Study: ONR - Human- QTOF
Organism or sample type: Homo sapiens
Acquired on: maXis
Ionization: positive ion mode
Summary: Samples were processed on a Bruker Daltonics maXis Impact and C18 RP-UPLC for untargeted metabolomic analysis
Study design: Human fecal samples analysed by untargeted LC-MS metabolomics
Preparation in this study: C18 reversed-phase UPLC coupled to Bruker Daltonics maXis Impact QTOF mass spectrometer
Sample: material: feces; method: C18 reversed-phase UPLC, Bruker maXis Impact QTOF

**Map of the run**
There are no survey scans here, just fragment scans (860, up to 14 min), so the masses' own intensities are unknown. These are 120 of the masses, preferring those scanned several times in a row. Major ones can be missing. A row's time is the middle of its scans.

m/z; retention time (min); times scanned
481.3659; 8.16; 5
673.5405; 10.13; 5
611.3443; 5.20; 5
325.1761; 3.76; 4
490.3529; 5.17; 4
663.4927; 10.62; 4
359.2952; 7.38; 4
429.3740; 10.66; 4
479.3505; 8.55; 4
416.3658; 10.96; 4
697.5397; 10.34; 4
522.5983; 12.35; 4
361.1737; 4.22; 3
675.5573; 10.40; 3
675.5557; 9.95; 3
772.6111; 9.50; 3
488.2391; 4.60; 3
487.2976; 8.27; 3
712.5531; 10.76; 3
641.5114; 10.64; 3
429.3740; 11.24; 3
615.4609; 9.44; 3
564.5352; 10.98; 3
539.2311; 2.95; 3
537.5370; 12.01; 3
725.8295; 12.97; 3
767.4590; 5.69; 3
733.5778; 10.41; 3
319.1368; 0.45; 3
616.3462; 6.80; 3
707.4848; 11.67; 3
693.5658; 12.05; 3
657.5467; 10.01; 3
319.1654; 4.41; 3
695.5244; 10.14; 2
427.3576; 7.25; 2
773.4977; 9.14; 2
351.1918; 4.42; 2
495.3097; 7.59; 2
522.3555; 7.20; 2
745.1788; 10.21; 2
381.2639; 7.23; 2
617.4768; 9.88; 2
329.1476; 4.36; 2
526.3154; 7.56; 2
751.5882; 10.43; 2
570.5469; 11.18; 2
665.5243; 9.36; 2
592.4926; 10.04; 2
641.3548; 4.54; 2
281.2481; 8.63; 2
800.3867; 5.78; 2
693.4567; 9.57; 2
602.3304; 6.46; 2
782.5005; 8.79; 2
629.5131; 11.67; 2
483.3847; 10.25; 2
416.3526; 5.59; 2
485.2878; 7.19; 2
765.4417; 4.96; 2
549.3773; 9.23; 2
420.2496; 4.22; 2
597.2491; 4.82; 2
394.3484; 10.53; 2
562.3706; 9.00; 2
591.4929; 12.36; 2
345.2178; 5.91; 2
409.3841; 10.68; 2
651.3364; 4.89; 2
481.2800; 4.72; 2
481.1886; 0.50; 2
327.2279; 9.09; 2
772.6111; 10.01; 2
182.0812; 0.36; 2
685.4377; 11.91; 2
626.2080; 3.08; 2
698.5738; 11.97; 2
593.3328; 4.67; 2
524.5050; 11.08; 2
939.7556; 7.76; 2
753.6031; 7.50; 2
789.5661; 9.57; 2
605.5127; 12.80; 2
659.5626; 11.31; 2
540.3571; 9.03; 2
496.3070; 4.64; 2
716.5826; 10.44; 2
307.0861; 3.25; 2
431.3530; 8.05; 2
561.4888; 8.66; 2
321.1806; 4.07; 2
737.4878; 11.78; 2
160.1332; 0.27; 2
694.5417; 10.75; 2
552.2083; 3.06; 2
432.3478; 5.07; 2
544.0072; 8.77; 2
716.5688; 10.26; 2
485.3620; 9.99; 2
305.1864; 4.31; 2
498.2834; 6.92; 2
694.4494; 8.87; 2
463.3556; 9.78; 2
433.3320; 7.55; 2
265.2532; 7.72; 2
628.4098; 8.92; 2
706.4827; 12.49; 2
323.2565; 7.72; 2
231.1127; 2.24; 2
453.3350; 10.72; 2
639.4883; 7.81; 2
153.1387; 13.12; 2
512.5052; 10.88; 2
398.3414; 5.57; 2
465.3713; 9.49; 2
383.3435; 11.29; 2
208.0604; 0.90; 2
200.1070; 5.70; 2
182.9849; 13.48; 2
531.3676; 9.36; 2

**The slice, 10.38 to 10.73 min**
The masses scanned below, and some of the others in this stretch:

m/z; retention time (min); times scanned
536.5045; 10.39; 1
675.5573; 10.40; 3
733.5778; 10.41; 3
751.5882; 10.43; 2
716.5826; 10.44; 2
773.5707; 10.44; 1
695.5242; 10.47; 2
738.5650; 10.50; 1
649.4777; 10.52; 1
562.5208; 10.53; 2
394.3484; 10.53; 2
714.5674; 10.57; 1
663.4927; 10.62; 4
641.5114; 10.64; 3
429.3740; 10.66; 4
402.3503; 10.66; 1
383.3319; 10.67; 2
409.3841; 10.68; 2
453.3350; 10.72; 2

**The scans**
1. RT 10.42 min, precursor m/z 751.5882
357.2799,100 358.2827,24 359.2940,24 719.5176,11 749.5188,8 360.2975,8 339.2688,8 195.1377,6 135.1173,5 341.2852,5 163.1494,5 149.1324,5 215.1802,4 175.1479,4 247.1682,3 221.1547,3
Likely formula C48H78O6 ([M+H]+, ion C48H79O6+). Likely class: Steroids and steroid derivatives.
Ranked candidates for C48H78O6 [M+H]+:
CC(CCC(=O)O)C1CCC2C3CCC4CC(OC(=O)CCC(C)C5CCC6C7CC(O)C8CC(O)CCC8(C)C7CCC56C)CCC4(C)C3CCC12C: 0.12
CC(CCC(=O)OC1CCC2(C)C(CCC3C2CC(O)C2(C)C(C(C)CCC(=O)O)CCC32)C1)C1CCC2C3CCC4CC(O)CCC4(C)C3CCC12C: 0.09
CC(CCC(=O)O)C1CCC2C3CCC4CC(OC(=O)CCC(C)C5CCC6C7CCC8CC(O)CCC8(C)C7CC(O)C56C)CCC4(C)C3CCC12C: 0.08
CC(CCC(=O)OC1CCC2(C)C(C1)CC(O)C1C2CCC2(C)C(C(C)CCC(=O)O)CCC12)C1CCC2C3CCC4CC(O)CCC4(C)C3CCC12C (in silico): 0.06
CC(CCC(=O)O)C1CCC2C3CCC4CC(OC(=O)CCC(C)C5CCC6C7C(O)CC8CC(O)CCC8(C)C7CCC56C)CCC4(C)C3CCC12C: 0.05
other: 0.60
Peak assignments:
m/z 359.2940 C24H39O2+
m/z 357.2799 C24H37O2+
m/z 341.2852 C24H37O+
m/z 339.2688 C24H35O+
m/z 215.1802 C16H23+
m/z 195.1377 C12H19O2+
m/z 175.1479 C13H19+
m/z 149.1324 C11H17+
m/z 135.1173 C10H15+

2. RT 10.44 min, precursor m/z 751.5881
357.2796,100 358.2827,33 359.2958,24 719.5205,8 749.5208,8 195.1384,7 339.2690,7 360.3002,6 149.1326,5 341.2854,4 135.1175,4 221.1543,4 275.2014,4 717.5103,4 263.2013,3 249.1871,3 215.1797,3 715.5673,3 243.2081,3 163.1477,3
Likely formula C48H78O6 ([M+H]+, ion C48H79O6+). Likely class: Steroids and steroid derivatives.
Ranked candidates for C48H78O6 [M+H]+:
CC(CCC(=O)O)C1CCC2C3CCC4CC(OC(=O)CCC(C)C5CCC6C7CC(O)C8CC(O)CCC8(C)C7CCC56C)CCC4(C)C3CCC12C: 0.12
CC(CCC(=O)OC1CCC2(C)C(CCC3C2CC(O)C2(C)C(C(C)CCC(=O)O)CCC32)C1)C1CCC2C3CCC4CC(O)CCC4(C)C3CCC12C: 0.09
CC(CCC(=O)O)C1CCC2C3CCC4CC(OC(=O)CCC(C)C5CCC6C7CCC8CC(O)CCC8(C)C7CC(O)C56C)CCC4(C)C3CCC12C: 0.08
CC(CCC(=O)OC1CCC2(C)C(C1)CC(O)C1C2CCC2(C)C(C(C)CCC(=O)O)CCC12)C1CCC2C3CCC4CC(O)CCC4(C)C3CCC12C (in silico): 0.06
CC(CCC(=O)O)C1CCC2C3CCC4CC(OC(=O)CCC(C)C5CCC6C7C(O)CC8CC(O)CCC8(C)C7CCC56C)CCC4(C)C3CCC12C: 0.05
other: 0.60
Peak assignments:
m/z 359.2958 C24H39O2+
m/z 357.2796 C24H37O2+
m/z 341.2854 C24H37O+
m/z 339.2690 C24H35O+
m/z 195.1384 C12H19O2+
m/z 149.1326 C11H17+

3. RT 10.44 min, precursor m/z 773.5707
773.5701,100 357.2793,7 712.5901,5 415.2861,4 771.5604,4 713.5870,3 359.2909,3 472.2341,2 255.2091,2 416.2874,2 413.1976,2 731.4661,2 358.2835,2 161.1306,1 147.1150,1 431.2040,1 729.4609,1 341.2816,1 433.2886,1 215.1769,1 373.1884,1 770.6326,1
Elutes with scan 1, and the two masses fit one molecule, C48H78O6, as [M+H]+ there and [M+Na]+ here. So this ion is probably C48H78NaO6+.

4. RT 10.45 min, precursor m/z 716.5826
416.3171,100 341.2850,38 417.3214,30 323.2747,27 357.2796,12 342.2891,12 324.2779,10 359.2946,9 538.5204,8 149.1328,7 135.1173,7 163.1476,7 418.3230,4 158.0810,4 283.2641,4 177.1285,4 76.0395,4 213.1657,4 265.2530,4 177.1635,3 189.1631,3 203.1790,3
Tentative composition C44H78NO6+.
Ranked candidates for C44H77NO6 [M+H]+:
CCCCCCC(O)CCCCCCCCCCC(=O)OC1CCC2(C)C(CCC3C2CCC2(C)C(C(C)CCC(=O)NCC(=O)O)CCC32)C1 (in silico): 0.18
other: 0.82
Peak assignments:
m/z 538.5204 C34H68NO3+
m/z 416.3171 C26H42NO3+
m/z 359.2946 C24H39O2+
m/z 357.2796 C24H37O2+
m/z 341.2850 C24H37O+
m/z 323.2747 C24H35+
m/z 163.1476 C12H19+
m/z 158.0810 C7H12NO3+
m/z 149.1328 C11H17+
m/z 135.1173 C10H15+

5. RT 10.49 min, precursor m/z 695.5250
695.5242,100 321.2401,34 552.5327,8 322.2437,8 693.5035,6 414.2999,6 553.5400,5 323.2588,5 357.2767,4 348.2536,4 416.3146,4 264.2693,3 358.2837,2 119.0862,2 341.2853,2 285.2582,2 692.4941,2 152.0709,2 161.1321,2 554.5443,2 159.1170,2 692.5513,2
Low-mass fragments fit 161.1321 C12H17+, 152.0709 C8H10NO2+, 119.0862 C9H11+.

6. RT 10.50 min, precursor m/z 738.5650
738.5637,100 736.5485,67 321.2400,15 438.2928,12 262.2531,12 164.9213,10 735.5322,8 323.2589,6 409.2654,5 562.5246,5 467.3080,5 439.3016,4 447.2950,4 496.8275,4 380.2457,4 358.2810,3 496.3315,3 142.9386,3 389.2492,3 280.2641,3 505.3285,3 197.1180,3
Tentative composition C44H77NNaO6+. Another ion of the same compound would help confirm this.

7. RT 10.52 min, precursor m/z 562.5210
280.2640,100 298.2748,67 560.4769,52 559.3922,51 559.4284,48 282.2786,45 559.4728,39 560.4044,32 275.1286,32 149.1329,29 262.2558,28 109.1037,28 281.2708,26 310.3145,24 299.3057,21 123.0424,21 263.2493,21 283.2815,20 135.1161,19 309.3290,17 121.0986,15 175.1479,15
A weak lead: Cer 36:3;O2, C36H67NO3, [M+H]+.

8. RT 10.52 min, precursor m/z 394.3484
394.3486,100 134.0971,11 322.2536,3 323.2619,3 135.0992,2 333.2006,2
Likely DODPA, CC(C)(C)CC(C)(C)c1ccc(Nc2ccc(C(C)(C)CC(C)(C)C)cc2)cc1 (C28H43N, [M+H]+). Likely class: Benzene and substituted derivatives.
Ranked candidates for C28H43N [M+H]+:
DODPA, CC(C)(C)CC(C)(C)c1ccc(Nc2ccc(C(C)(C)CC(C)(C)C)cc2)cc1: 0.70
CCCCCC(C)(C)c1ccc(Nc2ccc(C(C)(C)CCCCC)cc2)cc1: 0.12
CCC(C)(C)C(C)(C)c1ccc(Nc2ccc(C(C)(C)C(C)(C)CC)cc2)cc1: 0.04
other: 0.14
Peak assignments:
m/z 394.3486 precursor
m/z 323.2619 C23H33N+•
m/z 322.2536 C23H32N+ (piece *C(C)(C)c1ccc(Nc2ccc(C(C)(C)CC(C)(C)C)cc2)cc1)
m/z 134.0971 C9H12N+

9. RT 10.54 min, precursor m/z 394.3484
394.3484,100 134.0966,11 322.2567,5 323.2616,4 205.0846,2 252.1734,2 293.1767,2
Likely DODPA, CC(C)(C)CC(C)(C)c1ccc(Nc2ccc(C(C)(C)CC(C)(C)C)cc2)cc1 (C28H43N, [M+H]+). A better scan would help confirm this.
Ranked candidates for C28H43N [M+H]+:
DODPA, CC(C)(C)CC(C)(C)c1ccc(Nc2ccc(C(C)(C)CC(C)(C)C)cc2)cc1: 0.71
other: 0.29
Peak assignments:
m/z 394.3484 precursor
m/z 323.2616 C23H33N+•
m/z 134.0966 C9H12N+

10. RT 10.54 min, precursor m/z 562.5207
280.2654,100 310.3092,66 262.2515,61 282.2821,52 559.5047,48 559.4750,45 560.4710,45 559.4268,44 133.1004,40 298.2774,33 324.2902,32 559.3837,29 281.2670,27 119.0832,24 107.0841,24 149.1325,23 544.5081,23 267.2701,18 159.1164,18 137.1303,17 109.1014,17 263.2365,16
The ion is C36H68NO3+.

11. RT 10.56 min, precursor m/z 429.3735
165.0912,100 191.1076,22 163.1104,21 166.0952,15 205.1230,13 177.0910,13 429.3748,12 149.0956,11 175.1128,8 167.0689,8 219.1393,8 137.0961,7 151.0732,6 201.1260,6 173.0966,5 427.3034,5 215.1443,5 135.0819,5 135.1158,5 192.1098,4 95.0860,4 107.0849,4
The ion is C29H49O2+. Likely class: Prenol lipids.
Ranked candidates for C29H48O2 [M+H]+:
Cc1c(C)c2c(c(C)c1O)CCC(C)(C=CCC(C)CCCC(C)CCCC(C)C)O2: 0.26
other: 0.74
Peak assignments:
m/z 429.3748 precursor
m/z 219.1393 C14H19O2+
m/z 215.1443 C15H19O+
m/z 205.1230 C13H17O2+
m/z 191.1076 C12H15O2+
m/z 177.0910 C11H13O2+
m/z 175.1128 C12H15O+
m/z 173.0966 C12H13O+
m/z 165.0912 C10H13O2+
m/z 149.0956 C10H13O+
m/z 137.0961 C9H13O+
m/z 95.0860 C7H11+

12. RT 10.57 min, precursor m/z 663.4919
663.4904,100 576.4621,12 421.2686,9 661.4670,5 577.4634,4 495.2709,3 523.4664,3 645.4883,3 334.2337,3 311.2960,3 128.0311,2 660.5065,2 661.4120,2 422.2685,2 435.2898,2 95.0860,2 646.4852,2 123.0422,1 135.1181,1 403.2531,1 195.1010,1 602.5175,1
Likely formula C36H68N2O7 ([M+Na]+, ion C36H68N2NaO7+). A better scan would help confirm this.
Ranked candidates for C36H68N2O7 [M+Na]+:
CC(C)CCCCCCCCCCCC(=O)OC(CCCCCCCCCCC(C)C)CC(=O)NCC(=O)NC(CO)C(=O)O: 0.27
NAGlySer 15:0/16:0, CCCCCCCCCCCCCCC(=O)OC(CCCCCCCC)CCCCCCC(=O)NCC(=O)NC(CO)C(=O)O: 0.04
Topostin D (D640), CCCCCCCCCCCCCC(CC(=O)NCC(=O)NC(CO)C(=O)O)OC(=O)CCCCCCCCCCCC(C)C: 0.04
other: 0.65
Peak assignments:
m/z 663.4904 precursor
m/z 421.2686 C21H38N2NaO5+
m/z 311.2960 C20H39O2+
m/z 195.1010 C11H15O3+
m/z 128.0311 C3H7NNaO3+
m/z 123.0422 C5H8NaO2+
m/z 95.0860 C7H11+

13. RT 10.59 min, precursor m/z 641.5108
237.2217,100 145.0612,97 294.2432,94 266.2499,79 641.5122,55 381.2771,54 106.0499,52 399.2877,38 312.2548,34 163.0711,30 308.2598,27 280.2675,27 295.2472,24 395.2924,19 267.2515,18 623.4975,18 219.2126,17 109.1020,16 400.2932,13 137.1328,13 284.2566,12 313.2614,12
Appears at about the same time as scan 12, and together they fit one molecule, C36H68N2O7, as [M+Na]+ there and [M+H]+ here. That would make the ion C36H69N2O7+.
Ranked candidates for C36H68N2O7 [M+H]+:
CC(C)CCCCCCCCCCCC(=O)OC(CCCCCCCCCCC(C)C)CC(=O)NCC(=O)NC(CO)C(=O)O: 0.09
Topostin D (D640), CCCCCCCCCCCCCC(CC(=O)NCC(=O)NC(CO)C(=O)O)OC(=O)CCCCCCCCCCCC(C)C: 0.09
NAGlySer 15:0/16:0, CCCCCCCCCCCCCCC(=O)OC(CCCCCCCC)CCCCCCC(=O)NCC(=O)NC(CO)C(=O)O: 0.05
other: 0.77
Peak assignments:
m/z 641.5122 precursor
m/z 623.4975 C36H67N2O6+
m/z 399.2877 C21H39N2O5+
m/z 395.2924 C22H39N2O4+
m/z 381.2771 C21H37N2O4+
m/z 312.2548 C18H34NO3+
m/z 308.2598 C19H34NO2+
m/z 294.2432 C18H32NO2+
m/z 237.2217 C16H29O+
m/z 163.0711 C5H11N2O4+
m/z 145.0612 C5H9N2O3+
m/z 137.1328 C10H17+
m/z 109.1020 C8H13+
m/z 106.0499 C3H8NO3+

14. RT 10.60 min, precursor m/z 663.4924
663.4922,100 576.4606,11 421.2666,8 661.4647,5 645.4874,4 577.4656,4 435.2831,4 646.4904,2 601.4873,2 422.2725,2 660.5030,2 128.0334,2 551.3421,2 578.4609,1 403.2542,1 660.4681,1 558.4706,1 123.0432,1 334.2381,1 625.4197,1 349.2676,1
[M+Na]+ of C36H68N2O7; a weak lead is Topostin D (D640), CCCCCCCCCCCCCC(CC(=O)NCC(=O)NC(CO)C(=O)O)OC(=O)CCCCCCCCCCCC(C)C or something close to it. Likely class: Carboxylic acids and derivatives.
Peak assignments:
m/z 663.4922 precursor
m/z 435.2831 C22H40N2NaO5+
m/z 421.2666 C21H38N2NaO5+
m/z 334.2381 C20H32NO3+
m/z 128.0334 C5H6NO3+
m/z 123.0432 C7H7O2+

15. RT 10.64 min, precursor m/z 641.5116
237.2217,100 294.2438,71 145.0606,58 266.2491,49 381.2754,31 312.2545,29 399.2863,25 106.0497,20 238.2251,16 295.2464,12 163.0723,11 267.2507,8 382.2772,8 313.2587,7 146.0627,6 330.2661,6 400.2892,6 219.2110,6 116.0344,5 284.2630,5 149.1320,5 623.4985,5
Elutes with scan 14, and the two masses fit one molecule, C36H68N2O7, as [M+Na]+ there and [M+H]+ here. So this ion is probably C36H69N2O7+.
Ranked candidates for C36H68N2O7 [M+H]+:
Topostin D (D640), CCCCCCCCCCCCCC(CC(=O)NCC(=O)NC(CO)C(=O)O)OC(=O)CCCCCCCCCCCC(C)C: 0.21
CC(C)CCCCCCCCCCCC(=O)OC(CCCCCCCCCCC(C)C)CC(=O)NCC(=O)NC(CO)C(=O)O: 0.20
NAGlySer 15:0/16:0, CCCCCCCCCCCCCCC(=O)OC(CCCCCCCC)CCCCCCC(=O)NCC(=O)NC(CO)C(=O)O: 0.13
other: 0.46
Peak assignments:
m/z 623.4985 C36H67N2O6+
m/z 399.2863 C21H39N2O5+
m/z 381.2754 C21H37N2O4+
m/z 312.2545 C18H34NO3+
m/z 294.2438 C18H32NO2+
m/z 266.2491 C17H32NO+
m/z 237.2217 C16H29O+
m/z 219.2110 C16H27+
m/z 163.0723 C5H11N2O4+
m/z 149.1320 C11H17+
m/z 145.0606 C5H9N2O3+
m/z 116.0344 C4H6NO3+
m/z 106.0497 C3H8NO3+

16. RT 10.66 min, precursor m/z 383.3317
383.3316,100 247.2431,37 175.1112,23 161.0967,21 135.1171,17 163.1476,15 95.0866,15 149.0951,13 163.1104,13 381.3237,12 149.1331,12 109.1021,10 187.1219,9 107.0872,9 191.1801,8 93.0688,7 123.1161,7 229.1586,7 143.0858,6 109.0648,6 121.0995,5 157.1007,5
[M+H]+ of C27H42O; best candidate, uncertain: CC(C)CCCC(C)C1CCC2C3=CC=C4CC(=O)CCC4(C)C3CCC21C. Likely class: Steroids and steroid derivatives.
Ranked candidates for C27H42O [M+H]+:
CC(C)CCCC(C)C1CCC2C3=CC=C4CC(=O)CCC4(C)C3CCC21C: 0.65
3,5-cholestadien-7-one, CC(C)CCCC(C)C1CCC2C3C(=O)C=C4C=CCCC4(C)C3CCC12C: 0.10
other: 0.25
Peak assignments:
m/z 383.3316 precursor
m/z 247.2431 C18H31+
m/z 229.1586 C16H21O+
m/z 191.1801 C14H23+
m/z 175.1112 C12H15O+
m/z 163.1476 C12H19+
m/z 161.0967 C11H13O+
m/z 157.1007 C12H13+
m/z 149.1331 C11H17+
m/z 143.0858 C11H11+
m/z 135.1171 C10H15+
m/z 123.1161 C9H15+
m/z 109.1021 C8H13+
m/z 109.0648 C7H9O+
m/z 95.0866 C7H11+

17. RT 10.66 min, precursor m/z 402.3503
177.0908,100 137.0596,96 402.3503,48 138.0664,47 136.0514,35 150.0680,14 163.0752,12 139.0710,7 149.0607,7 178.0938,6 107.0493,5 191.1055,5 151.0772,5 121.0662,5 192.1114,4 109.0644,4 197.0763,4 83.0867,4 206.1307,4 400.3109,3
Low-mass fragments fit 138.0664 C6H8N3O+, 107.0493 C7H7O+.

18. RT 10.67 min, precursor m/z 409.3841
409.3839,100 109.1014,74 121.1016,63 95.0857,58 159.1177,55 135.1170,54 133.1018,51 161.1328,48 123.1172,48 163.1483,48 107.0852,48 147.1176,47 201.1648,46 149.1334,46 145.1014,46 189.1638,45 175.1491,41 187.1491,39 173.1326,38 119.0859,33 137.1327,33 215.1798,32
The ion is C30H49+.
Peak assignments:
m/z 409.3839 precursor
m/z 215.1798 C16H23+
m/z 201.1648 C15H21+
m/z 189.1638 C14H21+
m/z 187.1491 C14H19+
m/z 175.1491 C13H19+
m/z 173.1326 C13H17+
m/z 163.1483 C12H19+
m/z 161.1328 C12H17+
m/z 159.1177 C12H15+
m/z 149.1334 C11H17+
m/z 147.1176 C11H15+
m/z 145.1014 C11H13+
m/z 137.1327 C10H17+
m/z 135.1170 C10H15+
m/z 133.1018 C10H13+
m/z 123.1172 C9H15+
m/z 121.1016 C9H13+
m/z 119.0859 C9H11+
m/z 109.1014 C8H13+
m/z 107.0852 C8H11+
m/z 95.0857 C7H11+

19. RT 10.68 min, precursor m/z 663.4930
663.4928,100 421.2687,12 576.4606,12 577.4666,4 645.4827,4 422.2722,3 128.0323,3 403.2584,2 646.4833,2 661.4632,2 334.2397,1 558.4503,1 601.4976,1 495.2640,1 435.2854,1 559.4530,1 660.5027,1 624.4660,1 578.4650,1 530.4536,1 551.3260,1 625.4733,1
[M+Na]+ of C36H68N2O7; a weak lead is Topostin D (D640), CCCCCCCCCCCCCC(CC(=O)NCC(=O)NC(CO)C(=O)O)OC(=O)CCCCCCCCCCCC(C)C or something close to it. Likely class: Carboxylic acids and derivatives.
Peak assignments:
m/z 663.4928 precursor
m/z 645.4827 C36H66N2NaO6+
m/z 530.4536 C32H61NNaO3+
m/z 435.2854 C22H40N2NaO5+
m/z 421.2687 C21H38N2NaO5+
m/z 403.2584 C21H36N2NaO4+
m/z 334.2397 C20H32NO3+
m/z 128.0323 C3H7NNaO3+

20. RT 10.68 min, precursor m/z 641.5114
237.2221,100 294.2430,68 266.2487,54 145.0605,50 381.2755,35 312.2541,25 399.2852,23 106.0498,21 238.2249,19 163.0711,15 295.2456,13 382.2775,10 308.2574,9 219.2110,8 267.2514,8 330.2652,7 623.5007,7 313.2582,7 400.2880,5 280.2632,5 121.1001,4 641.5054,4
Comes out with scan 14, and together they fit one molecule, C36H68N2O7, as [M+Na]+ there and [M+H]+ here. That would make the ion C36H69N2O7+.
Ranked candidates for C36H68N2O7 [M+H]+:
Topostin D (D640), CCCCCCCCCCCCCC(CC(=O)NCC(=O)NC(CO)C(=O)O)OC(=O)CCCCCCCCCCCC(C)C: 0.21
CC(C)CCCCCCCCCCCC(=O)OC(CCCCCCCCCCC(C)C)CC(=O)NCC(=O)NC(CO)C(=O)O: 0.20
NAGlySer 15:0/16:0, CCCCCCCCCCCCCCC(=O)OC(CCCCCCCC)CCCCCCC(=O)NCC(=O)NC(CO)C(=O)O: 0.13
other: 0.46
Peak assignments:
m/z 623.5007 C36H67N2O6+
m/z 399.2852 C21H39N2O5+
m/z 381.2755 C21H37N2O4+
m/z 330.2652 C18H36NO4+
m/z 312.2541 C18H34NO3+
m/z 308.2574 C19H34NO2+
m/z 294.2430 C18H32NO2+
m/z 280.2632 C18H34NO+
m/z 266.2487 C17H32NO+
m/z 237.2221 C16H29O+
m/z 219.2110 C16H27+
m/z 163.0711 C5H11N2O4+
m/z 145.0605 C5H9N2O3+
m/z 106.0498 C3H8NO3+

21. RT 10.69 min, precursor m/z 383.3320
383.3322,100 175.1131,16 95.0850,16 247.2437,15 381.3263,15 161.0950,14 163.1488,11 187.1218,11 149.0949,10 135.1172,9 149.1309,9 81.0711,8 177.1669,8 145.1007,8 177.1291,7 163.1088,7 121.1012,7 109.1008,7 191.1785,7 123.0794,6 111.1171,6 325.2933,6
The ion is C27H43O+. A better scan would help confirm this.

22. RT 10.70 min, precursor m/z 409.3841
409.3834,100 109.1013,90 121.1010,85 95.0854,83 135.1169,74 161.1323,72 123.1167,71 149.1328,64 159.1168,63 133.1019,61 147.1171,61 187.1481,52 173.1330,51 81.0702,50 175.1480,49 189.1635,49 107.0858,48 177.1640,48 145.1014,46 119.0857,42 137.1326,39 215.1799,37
The ion is C30H49+. A better scan would help confirm this.
Peak assignments:
m/z 409.3834 precursor
m/z 215.1799 C16H23+
m/z 189.1635 C14H21+
m/z 187.1481 C14H19+
m/z 177.1640 C13H21+
m/z 175.1480 C13H19+
m/z 173.1330 C13H17+
m/z 161.1323 C12H17+
m/z 159.1168 C12H15+
m/z 149.1328 C11H17+
m/z 147.1171 C11H15+
m/z 145.1014 C11H13+
m/z 137.1326 C10H17+
m/z 135.1169 C10H15+
m/z 133.1019 C10H13+
m/z 123.1167 C9H15+
m/z 121.1010 C9H13+
m/z 119.0857 C9H11+
m/z 109.1013 C8H13+
m/z 107.0858 C8H11+
m/z 95.0854 C7H11+
m/z 81.0702 C6H9+

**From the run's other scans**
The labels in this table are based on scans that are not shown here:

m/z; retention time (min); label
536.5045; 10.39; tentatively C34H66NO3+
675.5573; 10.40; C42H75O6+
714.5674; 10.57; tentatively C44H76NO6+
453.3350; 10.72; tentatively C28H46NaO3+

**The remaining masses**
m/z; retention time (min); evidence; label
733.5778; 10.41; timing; probably [M+H-H2O]+ of the molecule that gives 751.5882 (C48H78O6)
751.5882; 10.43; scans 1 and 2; probably C48H78O6 [M+H]+
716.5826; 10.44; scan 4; tentatively C44H78NO6+
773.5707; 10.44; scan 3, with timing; probably [M+Na]+ of the molecule that gives 751.5882 (C48H78O6)
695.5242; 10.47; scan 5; not assigned
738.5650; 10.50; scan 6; tentatively C44H77NNaO6+
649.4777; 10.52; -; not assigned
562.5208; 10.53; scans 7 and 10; tentatively Cer 36:3;O2, C36H67NO3 [M+H]+
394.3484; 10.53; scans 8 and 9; likely DODPA, C28H43N [M+H]+, usually a lab contaminant
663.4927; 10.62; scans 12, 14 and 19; tentatively Topostin D (D640) or an isomer, C36H68N2O7 [M+Na]+
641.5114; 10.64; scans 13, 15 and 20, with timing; probably [M+H]+ of the molecule that gives 663.4927 (tentatively Topostin D (D640) or an isomer)
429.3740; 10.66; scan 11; C29H49O2+
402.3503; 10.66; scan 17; not assigned
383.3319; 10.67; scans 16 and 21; tentatively CC(C)CCCC(C)C1CCC2C3=CC=C4CC(=O)CCC4(C)C3CCC21C, C27H42O [M+H]+
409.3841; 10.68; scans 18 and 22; C30H49+

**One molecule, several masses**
- At 10.43 min, 3 masses probably come from one molecule, C48H78O6: 751.5882 [M+H]+, 773.5707 [M+Na]+ and 733.5778 [M+H-H2O]+.
- At 10.62 min, 2 masses probably come from one molecule, tentatively Topostin D (D640) or an isomer (C36H68N2O7): 663.4927 [M+Na]+ and 641.5114 [M+H]+.